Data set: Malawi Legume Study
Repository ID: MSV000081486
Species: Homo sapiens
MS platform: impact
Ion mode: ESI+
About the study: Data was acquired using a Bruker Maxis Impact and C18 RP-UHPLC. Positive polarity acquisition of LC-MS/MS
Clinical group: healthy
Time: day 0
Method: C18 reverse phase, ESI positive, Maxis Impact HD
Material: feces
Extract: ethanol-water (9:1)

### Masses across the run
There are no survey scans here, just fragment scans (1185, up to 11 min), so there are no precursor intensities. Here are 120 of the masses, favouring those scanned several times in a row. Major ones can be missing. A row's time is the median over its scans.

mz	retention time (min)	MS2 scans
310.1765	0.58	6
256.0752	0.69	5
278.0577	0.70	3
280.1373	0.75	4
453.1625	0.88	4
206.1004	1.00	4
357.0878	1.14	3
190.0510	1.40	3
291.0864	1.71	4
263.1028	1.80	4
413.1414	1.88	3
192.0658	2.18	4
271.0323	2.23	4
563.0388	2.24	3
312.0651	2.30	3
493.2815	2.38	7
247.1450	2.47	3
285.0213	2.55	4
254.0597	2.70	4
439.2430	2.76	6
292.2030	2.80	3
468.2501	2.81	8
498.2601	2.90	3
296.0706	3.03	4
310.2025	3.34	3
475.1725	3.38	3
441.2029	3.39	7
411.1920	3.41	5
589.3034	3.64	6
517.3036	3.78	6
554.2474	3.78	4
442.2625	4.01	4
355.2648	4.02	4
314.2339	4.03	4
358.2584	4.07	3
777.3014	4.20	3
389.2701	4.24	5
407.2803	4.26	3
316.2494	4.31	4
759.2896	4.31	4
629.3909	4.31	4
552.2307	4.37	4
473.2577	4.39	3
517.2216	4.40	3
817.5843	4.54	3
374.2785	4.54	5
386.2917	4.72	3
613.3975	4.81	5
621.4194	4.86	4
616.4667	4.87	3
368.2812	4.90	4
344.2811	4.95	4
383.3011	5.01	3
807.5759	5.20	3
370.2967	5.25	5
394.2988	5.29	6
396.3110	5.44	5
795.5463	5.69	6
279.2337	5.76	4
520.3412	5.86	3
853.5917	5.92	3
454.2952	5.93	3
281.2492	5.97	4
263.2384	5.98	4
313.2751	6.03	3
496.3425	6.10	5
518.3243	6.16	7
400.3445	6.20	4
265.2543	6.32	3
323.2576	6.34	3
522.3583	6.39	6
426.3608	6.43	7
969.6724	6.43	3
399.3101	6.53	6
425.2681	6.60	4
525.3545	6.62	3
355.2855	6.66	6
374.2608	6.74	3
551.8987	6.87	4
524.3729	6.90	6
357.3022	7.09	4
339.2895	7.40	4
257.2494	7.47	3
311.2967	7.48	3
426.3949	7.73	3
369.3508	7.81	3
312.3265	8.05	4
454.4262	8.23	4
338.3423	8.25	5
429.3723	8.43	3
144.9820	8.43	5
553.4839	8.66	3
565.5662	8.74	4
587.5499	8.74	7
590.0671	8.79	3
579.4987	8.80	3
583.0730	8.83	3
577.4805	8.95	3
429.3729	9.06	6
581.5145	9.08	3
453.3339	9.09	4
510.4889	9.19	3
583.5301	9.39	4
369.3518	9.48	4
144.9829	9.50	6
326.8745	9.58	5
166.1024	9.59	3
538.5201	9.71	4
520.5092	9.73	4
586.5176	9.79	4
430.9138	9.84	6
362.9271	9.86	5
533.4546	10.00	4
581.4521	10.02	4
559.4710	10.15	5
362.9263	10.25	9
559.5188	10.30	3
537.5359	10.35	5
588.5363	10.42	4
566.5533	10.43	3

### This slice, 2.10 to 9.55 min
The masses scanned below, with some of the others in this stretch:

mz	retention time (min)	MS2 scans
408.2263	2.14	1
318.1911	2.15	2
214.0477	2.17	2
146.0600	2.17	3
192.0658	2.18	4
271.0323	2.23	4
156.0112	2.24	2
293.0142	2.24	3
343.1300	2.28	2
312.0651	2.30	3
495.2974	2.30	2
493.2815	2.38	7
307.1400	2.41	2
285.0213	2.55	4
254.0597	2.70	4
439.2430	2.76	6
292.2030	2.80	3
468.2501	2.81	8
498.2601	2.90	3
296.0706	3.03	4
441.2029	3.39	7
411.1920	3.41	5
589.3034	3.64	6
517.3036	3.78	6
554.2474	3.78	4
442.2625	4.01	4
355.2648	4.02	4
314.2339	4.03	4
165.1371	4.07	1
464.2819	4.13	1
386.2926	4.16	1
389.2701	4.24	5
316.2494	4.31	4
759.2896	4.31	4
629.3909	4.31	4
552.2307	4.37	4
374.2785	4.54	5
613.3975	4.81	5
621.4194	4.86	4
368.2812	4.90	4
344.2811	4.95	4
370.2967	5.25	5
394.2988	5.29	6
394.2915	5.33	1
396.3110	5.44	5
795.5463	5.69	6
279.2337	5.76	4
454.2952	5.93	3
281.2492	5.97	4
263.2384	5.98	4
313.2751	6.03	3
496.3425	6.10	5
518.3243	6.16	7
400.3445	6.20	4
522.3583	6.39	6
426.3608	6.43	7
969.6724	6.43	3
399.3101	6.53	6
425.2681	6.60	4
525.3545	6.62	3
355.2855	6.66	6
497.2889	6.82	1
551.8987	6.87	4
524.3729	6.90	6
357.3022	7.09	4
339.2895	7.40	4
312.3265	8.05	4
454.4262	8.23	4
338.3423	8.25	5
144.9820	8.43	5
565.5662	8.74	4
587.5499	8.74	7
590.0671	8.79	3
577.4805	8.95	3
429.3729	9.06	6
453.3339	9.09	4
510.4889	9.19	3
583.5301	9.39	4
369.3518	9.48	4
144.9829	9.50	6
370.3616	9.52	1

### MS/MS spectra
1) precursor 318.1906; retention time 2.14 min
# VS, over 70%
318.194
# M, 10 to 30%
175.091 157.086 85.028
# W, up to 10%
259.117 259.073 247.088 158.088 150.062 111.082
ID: Tentative composition C15H28NO6+. This scan alone may not settle the call.

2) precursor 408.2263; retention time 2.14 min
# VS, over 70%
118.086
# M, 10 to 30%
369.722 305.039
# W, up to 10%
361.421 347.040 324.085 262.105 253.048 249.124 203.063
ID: Small ions: 118.086 C5H12NO2+. No formula scored well. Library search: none.

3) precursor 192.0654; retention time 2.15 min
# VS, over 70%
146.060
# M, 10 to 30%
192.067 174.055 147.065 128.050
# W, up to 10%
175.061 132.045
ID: [M+H]+ of C10H9NO3, probably (2-oxo-2,3-dihydro-1H-indol-3-yl)acetic acid, O=C(O)CC1C(O)=Nc2ccccc21.
Annotated peaks: m/z 192.067 C10H10NO3+ (precursor) | m/z 174.055 C10H8NO2+ (H2O lost) | m/z 146.060 C9H8NO+ (CH2O2 lost) | m/z 128.050 C9H6N+ (CH2O2 + H2O lost)
Structure candidates for C10H9NO3 [M+H]+, most likely first: (2-oxo-2,3-dihydro-1H-indol-3-yl)acetic acid, O=C(O)CC1C(O)=Nc2ccccc21: 0.78 | 4-hydroxy-1,2-dihydroquinoline-2-carboxylic acid, O=C(O)C1C=C(O)c2ccccc2N1: 0.03 | something else: 0.19

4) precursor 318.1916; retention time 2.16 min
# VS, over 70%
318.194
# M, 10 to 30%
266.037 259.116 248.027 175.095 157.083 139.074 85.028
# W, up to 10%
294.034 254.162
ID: Composition C15H28NO6+; not identified further. This scan alone may not settle the call.

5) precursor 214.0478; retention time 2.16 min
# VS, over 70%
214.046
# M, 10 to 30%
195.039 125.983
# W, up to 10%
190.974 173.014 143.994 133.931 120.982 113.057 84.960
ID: Elutes with scan 3, and together they fit one molecule, C10H9NO3, as [M+H]+ there and [M+Na]+ here. That would make the ion C10H9NNaO3+.

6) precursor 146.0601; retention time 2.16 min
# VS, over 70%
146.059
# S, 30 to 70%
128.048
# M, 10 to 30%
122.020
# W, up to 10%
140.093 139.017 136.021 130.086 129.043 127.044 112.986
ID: Composition C9H8NO+; not identified further.

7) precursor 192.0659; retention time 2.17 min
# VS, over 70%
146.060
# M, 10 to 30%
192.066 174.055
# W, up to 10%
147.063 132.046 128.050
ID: [M+H]+ of C10H9NO3, probably (2-oxo-2,3-dihydro-1H-indol-3-yl)acetic acid, O=C(O)CC1C(O)=Nc2ccccc21.
Annotated peaks: m/z 192.066 C10H10NO3+ (precursor) | m/z 174.055 C10H8NO2+ (H2O lost) | m/z 146.060 C9H8NO+ (CH2O2 lost) | m/z 132.046 C8H6NO+ (*C1C(O)=Nc2ccccc21) | m/z 128.050 C9H6N+ (CH2O2 + H2O lost)
Structure candidates for C10H9NO3 [M+H]+, most likely first: (2-oxo-2,3-dihydro-1H-indol-3-yl)acetic acid, O=C(O)CC1C(O)=Nc2ccccc21: 0.78 | 4-hydroxy-1,2-dihydroquinoline-2-carboxylic acid, O=C(O)C1C=C(O)c2ccccc2N1: 0.03 | something else: 0.19

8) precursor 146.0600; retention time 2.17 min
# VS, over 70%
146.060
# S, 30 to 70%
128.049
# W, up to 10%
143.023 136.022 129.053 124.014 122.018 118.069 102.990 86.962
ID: Composition C9H8NO+; not identified further. This scan alone may not settle the call.
Annotated peaks: m/z 146.060 C9H8NO+ (precursor) | m/z 128.049 C9H6N+ (H2O lost)

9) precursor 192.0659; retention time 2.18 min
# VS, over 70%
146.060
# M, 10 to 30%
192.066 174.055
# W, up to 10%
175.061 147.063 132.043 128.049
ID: [M+H]+ of C10H9NO3, probably (2-oxo-2,3-dihydro-1H-indol-3-yl)acetic acid, O=C(O)CC1C(O)=Nc2ccccc21. Likely class: Indoles and derivatives.
Annotated peaks: m/z 192.066 C10H10NO3+ (precursor) | m/z 174.055 C10H8NO2+ (H2O lost) | m/z 146.060 C9H8NO+ (CH2O2 lost) | m/z 128.049 C9H6N+ (CH2O2 + H2O lost)
Structure candidates for C10H9NO3 [M+H]+, most likely first: (2-oxo-2,3-dihydro-1H-indol-3-yl)acetic acid, O=C(O)CC1C(O)=Nc2ccccc21: 0.78 | 4-hydroxy-1,2-dihydroquinoline-2-carboxylic acid, O=C(O)C1C=C(O)c2ccccc2N1: 0.03 | something else: 0.19

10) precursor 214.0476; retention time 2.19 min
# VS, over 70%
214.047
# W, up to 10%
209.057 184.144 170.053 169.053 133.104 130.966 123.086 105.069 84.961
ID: Appears at about the same time as scan 3, and the two masses fit one molecule, C10H9NO3, as [M+H]+ there and [M+Na]+ here. That would make the ion C10H9NNaO3+.

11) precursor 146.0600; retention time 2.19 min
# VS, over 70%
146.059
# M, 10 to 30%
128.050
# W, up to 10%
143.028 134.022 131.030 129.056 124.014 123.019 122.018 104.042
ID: Composition C9H8NO+; not identified further.

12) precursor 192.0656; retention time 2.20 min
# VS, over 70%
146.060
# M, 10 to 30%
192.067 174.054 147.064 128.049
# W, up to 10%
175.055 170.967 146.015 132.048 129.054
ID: [M+H]+ of C10H9NO3, probably (2-oxo-2,3-dihydro-1H-indol-3-yl)acetic acid, O=C(O)CC1C(O)=Nc2ccccc21. Likely class: Indoles and derivatives.
Annotated peaks: m/z 192.067 C10H10NO3+ (precursor) | m/z 174.054 C10H8NO2+ (H2O lost) | m/z 146.060 C9H8NO+ (CH2O2 lost) | m/z 128.049 C9H6N+ (CH2O2 + H2O lost)
Structure candidates for C10H9NO3 [M+H]+, most likely first: (2-oxo-2,3-dihydro-1H-indol-3-yl)acetic acid, O=C(O)CC1C(O)=Nc2ccccc21: 0.78 | 4-hydroxy-1,2-dihydroquinoline-2-carboxylic acid, O=C(O)C1C=C(O)c2ccccc2N1: 0.03 | something else: 0.19

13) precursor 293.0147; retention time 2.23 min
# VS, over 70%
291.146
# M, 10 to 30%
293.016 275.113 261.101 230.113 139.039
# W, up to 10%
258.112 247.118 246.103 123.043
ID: Tentative composition C9H10N4NaO2S2+. This scan alone may not settle the call. Some main peaks are unassigned, so the spectrum may be mixed.

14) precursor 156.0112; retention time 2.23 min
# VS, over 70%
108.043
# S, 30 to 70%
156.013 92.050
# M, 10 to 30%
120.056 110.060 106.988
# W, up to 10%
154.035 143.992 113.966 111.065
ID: Tentative composition C6H6NO2S+. This scan alone may not settle the call. Some main peaks are unassigned, so the spectrum may be mixed.

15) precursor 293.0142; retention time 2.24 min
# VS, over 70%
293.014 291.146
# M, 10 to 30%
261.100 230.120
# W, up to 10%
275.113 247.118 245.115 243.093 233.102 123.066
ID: Tentative composition C9H10N4NaO2S2+. This scan alone may not settle the call.

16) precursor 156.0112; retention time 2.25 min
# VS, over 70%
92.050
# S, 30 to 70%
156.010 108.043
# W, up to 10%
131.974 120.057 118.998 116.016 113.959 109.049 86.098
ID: [M+H-H2O]+ of C6H7NO3S, probably Sulfanilic acid, Nc1ccc(S(=O)(=O)O)cc1. This scan alone may not settle the call.
Annotated peaks: m/z 156.010 C6H6NO2S+ (precursor) | m/z 92.050 C6H6N+ (*c1ccc(N)cc1)
Structure candidates for C6H7NO3S [M+H-H2O]+, most likely first: Sulfanilic acid, Nc1ccc(S(=O)(=O)O)cc1: 0.70 | Aniline-2-sulfonic acid, Nc1ccccc1S(=O)(=O)O: 0.03 | something else: 0.27

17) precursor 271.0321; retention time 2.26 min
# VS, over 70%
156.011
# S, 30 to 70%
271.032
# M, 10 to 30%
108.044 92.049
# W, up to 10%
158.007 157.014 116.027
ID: Neutral formula C9H10N4O2S2 ([M+H]+); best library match sulfamethizole, SMILES c1(N)ccc(S(=O)(=O)Nc2nnc(C)s2)cc1. Isomers are not excluded.
Annotated peaks: m/z 271.032 C9H11N4O2S2+ (precursor) | m/z 156.011 C6H6NO2S+ (*S(=O)(=O)c1ccc(N)cc1) | m/z 116.027 C3H6N3S+ | m/z 108.044 C6H6NO+ | m/z 92.049 C6H6N+ (*c1ccc(N)cc1)

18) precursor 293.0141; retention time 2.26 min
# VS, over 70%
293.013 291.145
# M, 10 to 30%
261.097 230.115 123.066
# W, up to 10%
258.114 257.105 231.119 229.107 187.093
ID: Elutes with scan 17, and the two masses fit one molecule, C9H10N4O2S2, as [M+H]+ there and [M+Na]+ here. That would make the ion C9H10N4NaO2S2+.

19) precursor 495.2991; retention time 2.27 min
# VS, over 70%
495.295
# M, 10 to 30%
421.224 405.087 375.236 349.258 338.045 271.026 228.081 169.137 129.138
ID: Composition C28H39N4O4+; not identified further. This scan alone may not settle the call.

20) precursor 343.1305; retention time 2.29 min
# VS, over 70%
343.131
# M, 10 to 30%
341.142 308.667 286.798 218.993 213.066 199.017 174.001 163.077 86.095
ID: Tentative composition C18H19N2O5+. This scan alone may not settle the call.

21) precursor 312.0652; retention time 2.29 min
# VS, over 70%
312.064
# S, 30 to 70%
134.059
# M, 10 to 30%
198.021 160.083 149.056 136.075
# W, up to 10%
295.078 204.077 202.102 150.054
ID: Likely formula C12H13N3O5S ([M+H]+, ion C12H14N3O5S+).
Annotated peaks: m/z 312.064 C12H14N3O5S+ (precursor) | m/z 204.077 C10H10N3O2+ | m/z 198.021 C8H8NO3S+ | m/z 149.056 C4H9N2O4+ | m/z 136.075 C8H10NO+ | m/z 134.059 C8H8NO+
Structure candidates for C12H13N3O5S [M+H]+, most likely first: N4-acetyl-5-hydroxysulfamethoxazole*, CC(=O)Nc1ccc(S(=O)(=O)Nc2cc(CO)on2)cc1: 0.35 | COc1cc(NS(=O)(=O)c2ccc(NC(C)=O)cc2)no1 (in silico): 0.09 | N-[4-(3,5-dioxopiperazin-1-yl)sulfonylphenyl]acetamide, CC(=O)Nc1ccc(S(=O)(=O)N2CC(=O)NC(=O)C2)cc1: 0.04 | something else: 0.52

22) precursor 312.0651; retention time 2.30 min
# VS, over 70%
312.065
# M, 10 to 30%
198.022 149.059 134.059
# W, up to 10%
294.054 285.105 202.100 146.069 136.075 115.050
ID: Likely formula C12H13N3O5S ([M+H]+, ion C12H14N3O5S+).
Annotated peaks: m/z 312.065 C12H14N3O5S+ (precursor) | m/z 294.054 C12H12N3O4S+ (H2O lost) | m/z 198.022 C8H8NO3S+ | m/z 149.059 C9H9O2+ | m/z 136.075 C8H10NO+ | m/z 115.050 C4H7N2O2+

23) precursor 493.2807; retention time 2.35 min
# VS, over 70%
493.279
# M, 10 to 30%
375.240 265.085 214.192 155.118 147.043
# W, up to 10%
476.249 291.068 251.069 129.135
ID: Likely formula C28H36N4O4 ([M+H]+, ion C28H37N4O4+). This scan alone may not settle the call.
Annotated peaks: m/z 493.279 C28H37N4O4+ (precursor) | m/z 375.240 C20H31N4O3+ | m/z 291.068 C18H11O4+ | m/z 214.192 C11H24N3O+ | m/z 155.118 C8H15N2O+
Structure candidates for C28H36N4O4 [M+H]+, most likely first: O=C1C2c3cc(ccc3OC2c2ccc(O)cc2)C2CC(O)=NCCCN1CCCCNCCCN2: 0.20 | O=C1CC2NCCCNCCCCN(CCCN1)C(=O)C=Cc1ccc(O)c(c1)Oc1ccc2cc1: 0.11 | O=C1CC2NCCCNCCCCN(CCCN1)C(=O)C1c3c(cccc32)OC1c1ccc(O)cc1: 0.10 | something else: 0.59

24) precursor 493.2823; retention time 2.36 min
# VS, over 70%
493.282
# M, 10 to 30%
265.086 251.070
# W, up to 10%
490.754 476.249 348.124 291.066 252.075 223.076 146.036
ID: Likely formula C28H36N4O4 ([M+H]+, ion C28H37N4O4+). This scan alone may not settle the call.
Annotated peaks: m/z 493.282 C28H37N4O4+ (precursor) | m/z 348.124 C21H18NO4+ | m/z 291.066 C18H11O4+ | m/z 265.086 C17H13O3+ | m/z 251.070 C16H11O3+ | m/z 223.076 C15H11O2+
Structure candidates for C28H36N4O4 [M+H]+, most likely first: O=C1C2c3cc(ccc3OC2c2ccc(O)cc2)C2CC(O)=NCCCN1CCCCNCCCN2: 0.22 | O=C1CC2NCCCNCCCCN(CCCN1)C(=O)C=Cc1ccc(O)c(c1)Oc1ccc2cc1: 0.12 | O=C1CC2NCCCNCCCCN(CCCN1)C(=O)C1c3c(cccc32)OC1c1ccc(O)cc1: 0.12 | something else: 0.54

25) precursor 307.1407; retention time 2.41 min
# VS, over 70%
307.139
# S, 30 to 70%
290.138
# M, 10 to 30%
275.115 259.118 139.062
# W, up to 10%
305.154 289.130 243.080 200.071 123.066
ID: Mass differences fit H2O to 289.130, CH4O to 275.115. Candidate ion formulas, none certain: C14H19N4O4+, score 0.37. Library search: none.

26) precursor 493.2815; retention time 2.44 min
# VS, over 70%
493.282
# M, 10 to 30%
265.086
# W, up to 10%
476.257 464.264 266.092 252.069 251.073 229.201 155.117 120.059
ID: [M+H]+ of C28H36N4O4; a weak lead is O=C1C2c3cc(ccc3OC2c2ccc(O)cc2)C2CC(O)=NCCCN1CCCCNCCCN2 or something close to it. This scan alone may not settle the call.
Annotated peaks: m/z 493.282 C28H37N4O4+ (precursor) | m/z 476.257 C28H34N3O4+ (NH3 lost) | m/z 265.086 C17H13O3+ | m/z 155.117 C8H15N2O+
Structure candidates for C28H36N4O4 [M+H]+, most likely first: O=C1C2c3cc(ccc3OC2c2ccc(O)cc2)C2CC(O)=NCCCN1CCCCNCCCN2: 0.38 | O=C1CC2NCCCNCCCCN(CCCN1)C(=O)C1c3c(cccc32)OC1c1ccc(O)cc1: 0.11 | O=C1CC2NCCCNCCCCN(CCCN1)C(=O)C=Cc1ccc(O)c(c1)Oc1ccc2cc1: 0.05 | something else: 0.46

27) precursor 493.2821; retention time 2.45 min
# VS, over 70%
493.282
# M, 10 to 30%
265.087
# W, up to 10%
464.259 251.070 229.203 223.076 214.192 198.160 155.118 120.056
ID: Likely formula C28H36N4O4 ([M+H]+, ion C28H37N4O4+).
Annotated peaks: m/z 493.282 C28H37N4O4+ (precursor) | m/z 265.087 C17H13O3+ | m/z 251.070 C16H11O3+ | m/z 229.203 C11H25N4O+ | m/z 223.076 C15H11O2+ | m/z 214.192 C11H24N3O+ | m/z 198.160 C10H20N3O+ | m/z 155.118 C8H15N2O+ | m/z 120.056 C6H6N3+
Structure candidates for C28H36N4O4 [M+H]+, most likely first: O=C1C2c3cc(ccc3OC2c2ccc(O)cc2)C2CC(O)=NCCCN1CCCCNCCCN2: 0.27 | O=C1CC2NCCCNCCCCN(CCCN1)C(=O)C=Cc1ccc(O)c(c1)Oc1ccc2cc1: 0.15 | O=C1CC2NCCCNCCCCN(CCCN1)C(=O)C1c3c(cccc32)OC1c1ccc(O)cc1: 0.14 | something else: 0.44

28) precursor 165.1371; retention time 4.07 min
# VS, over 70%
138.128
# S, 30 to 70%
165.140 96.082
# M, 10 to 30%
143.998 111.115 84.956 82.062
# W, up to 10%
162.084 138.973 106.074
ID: No formula scored well. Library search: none.

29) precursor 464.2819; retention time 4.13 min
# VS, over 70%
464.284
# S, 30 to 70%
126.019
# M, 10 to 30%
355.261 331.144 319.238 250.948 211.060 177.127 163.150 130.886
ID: Tentative composition C26H42NO4S+. This scan alone may not settle the call.

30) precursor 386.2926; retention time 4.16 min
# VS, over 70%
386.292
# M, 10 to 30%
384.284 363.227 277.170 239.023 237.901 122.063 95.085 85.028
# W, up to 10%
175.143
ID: Tentative composition C21H40NO5+. This scan alone may not settle the call.

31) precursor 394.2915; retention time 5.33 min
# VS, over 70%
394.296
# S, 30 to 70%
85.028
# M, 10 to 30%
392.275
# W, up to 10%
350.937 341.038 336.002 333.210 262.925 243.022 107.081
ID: Tentative composition C21H41NNaO4+. Another ion of the same compound would help confirm this.

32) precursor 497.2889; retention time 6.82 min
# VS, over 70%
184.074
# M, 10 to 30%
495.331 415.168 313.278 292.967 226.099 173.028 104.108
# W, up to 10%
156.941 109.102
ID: Small ions: 109.102 C8H13+, 104.108 C5H14NO+. No formula scored well. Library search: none.

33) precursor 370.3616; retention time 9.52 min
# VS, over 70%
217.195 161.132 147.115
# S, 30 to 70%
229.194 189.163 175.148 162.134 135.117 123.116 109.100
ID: Small ions: 135.117 C10H15+. No formula scored well. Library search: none.

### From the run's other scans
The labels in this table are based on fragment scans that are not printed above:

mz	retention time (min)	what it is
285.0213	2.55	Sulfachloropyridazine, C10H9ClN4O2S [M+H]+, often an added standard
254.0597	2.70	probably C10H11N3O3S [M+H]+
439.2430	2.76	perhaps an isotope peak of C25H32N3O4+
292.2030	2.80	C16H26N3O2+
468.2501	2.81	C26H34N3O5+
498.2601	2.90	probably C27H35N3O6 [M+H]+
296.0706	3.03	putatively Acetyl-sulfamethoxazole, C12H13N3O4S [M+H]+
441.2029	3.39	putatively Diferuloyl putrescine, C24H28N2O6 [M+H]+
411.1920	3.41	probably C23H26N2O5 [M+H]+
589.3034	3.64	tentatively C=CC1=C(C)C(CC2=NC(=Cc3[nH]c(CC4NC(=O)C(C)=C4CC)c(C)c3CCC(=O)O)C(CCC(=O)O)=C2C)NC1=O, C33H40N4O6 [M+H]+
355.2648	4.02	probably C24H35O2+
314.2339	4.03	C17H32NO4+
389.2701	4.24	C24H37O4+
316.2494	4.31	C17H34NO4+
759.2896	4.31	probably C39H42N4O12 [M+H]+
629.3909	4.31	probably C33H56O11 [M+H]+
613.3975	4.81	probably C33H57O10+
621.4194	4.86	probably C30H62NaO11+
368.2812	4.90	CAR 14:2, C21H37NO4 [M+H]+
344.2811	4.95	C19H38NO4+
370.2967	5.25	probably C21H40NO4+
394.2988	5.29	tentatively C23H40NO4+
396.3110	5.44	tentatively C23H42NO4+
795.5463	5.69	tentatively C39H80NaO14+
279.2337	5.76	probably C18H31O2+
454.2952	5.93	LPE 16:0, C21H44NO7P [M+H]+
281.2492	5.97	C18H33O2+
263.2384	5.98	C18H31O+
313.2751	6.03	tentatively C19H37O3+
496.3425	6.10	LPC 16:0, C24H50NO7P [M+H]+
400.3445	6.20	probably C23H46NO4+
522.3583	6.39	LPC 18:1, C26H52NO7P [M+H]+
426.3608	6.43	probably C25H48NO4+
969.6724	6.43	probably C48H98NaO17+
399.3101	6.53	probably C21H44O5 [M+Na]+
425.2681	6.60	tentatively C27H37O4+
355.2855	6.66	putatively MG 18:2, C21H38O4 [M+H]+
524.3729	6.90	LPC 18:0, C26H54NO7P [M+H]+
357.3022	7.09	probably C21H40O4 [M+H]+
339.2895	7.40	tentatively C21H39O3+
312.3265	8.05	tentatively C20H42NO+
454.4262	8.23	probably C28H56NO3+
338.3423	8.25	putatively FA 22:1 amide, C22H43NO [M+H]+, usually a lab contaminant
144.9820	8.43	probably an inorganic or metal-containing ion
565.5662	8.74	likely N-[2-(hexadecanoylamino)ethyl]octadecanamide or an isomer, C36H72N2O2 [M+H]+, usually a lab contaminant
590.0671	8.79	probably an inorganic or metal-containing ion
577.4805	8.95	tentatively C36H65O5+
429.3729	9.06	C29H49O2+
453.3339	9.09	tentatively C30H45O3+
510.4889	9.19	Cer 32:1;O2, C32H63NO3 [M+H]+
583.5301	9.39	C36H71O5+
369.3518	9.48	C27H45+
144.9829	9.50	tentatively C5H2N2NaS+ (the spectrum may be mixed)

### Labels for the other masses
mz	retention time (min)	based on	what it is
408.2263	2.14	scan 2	not assigned
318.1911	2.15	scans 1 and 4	tentatively C15H28NO6+
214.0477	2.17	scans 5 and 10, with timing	probably [M+Na]+ of the molecule that gives 192.0658 (likely (2-oxo-2,3-dihydro-1H-indol-3-yl)acetic acid)
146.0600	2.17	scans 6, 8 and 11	probably C9H8NO+
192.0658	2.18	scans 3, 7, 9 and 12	likely (2-oxo-2,3-dihydro-1H-indol-3-yl)acetic acid, C10H9NO3 [M+H]+
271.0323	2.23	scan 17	putatively sulfamethizole, C9H10N4O2S2 [M+H]+, often an added standard
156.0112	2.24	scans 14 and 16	likely Sulfanilic acid, C6H7NO3S [M+H-H2O]+, usually a lab contaminant
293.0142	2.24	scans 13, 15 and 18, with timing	probably [M+Na]+ of the molecule that gives 271.0323 (putatively sulfamethizole), often an added standard
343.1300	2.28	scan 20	tentatively C18H19N2O5+
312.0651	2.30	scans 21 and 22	probably C12H13N3O5S [M+H]+
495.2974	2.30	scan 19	probably C28H39N4O4+
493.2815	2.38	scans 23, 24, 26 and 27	tentatively O=C1C2c3cc(ccc3OC2c2ccc(O)cc2)C2CC(O)=NCCCN1CCCCNCCCN2 or an isomer, C28H36N4O4 [M+H]+
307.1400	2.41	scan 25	not assigned
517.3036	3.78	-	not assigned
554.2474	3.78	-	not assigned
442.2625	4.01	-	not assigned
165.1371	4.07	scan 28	not assigned
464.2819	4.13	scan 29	tentatively C26H42NO4S+
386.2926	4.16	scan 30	tentatively C21H40NO5+
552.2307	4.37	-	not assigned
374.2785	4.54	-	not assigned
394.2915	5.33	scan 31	tentatively C21H41NNaO4+
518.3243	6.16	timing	probably [M+Na]+ of the molecule that gives 496.3425 (LPC 16:0)
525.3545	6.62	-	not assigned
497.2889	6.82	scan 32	not assigned
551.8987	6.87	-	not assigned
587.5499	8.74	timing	probably [M+Na]+ of the molecule that gives 565.5662 (likely N-[2-(hexadecanoylamino)ethyl]octadecanamide or an isomer), usually a lab contaminant
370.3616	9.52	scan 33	not assigned

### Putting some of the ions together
- At 2.18 min, 2 masses probably come from one molecule, likely (2-oxo-2,3-dihydro-1H-indol-3-yl)acetic acid (C10H9NO3): 192.0658 [M+H]+ and 214.0477 [M+Na]+.
- At 2.23 min, 2 masses probably come from one molecule, putatively sulfamethizole (C9H10N4O2S2), often an added standard: 271.0323 [M+H]+ and 293.0142 [M+Na]+.
- At 6.10 min, 2 masses probably come from one molecule, LPC 16:0 (C24H50NO7P): 496.3425 [M+H]+ and 518.3243 [M+Na]+.
- At 8.74 min, 2 masses probably come from one molecule, likely N-[2-(hexadecanoylamino)ethyl]octadecanamide or an isomer (C36H72N2O2), usually a lab contaminant: 565.5662 [M+H]+ and 587.5499 [M+Na]+.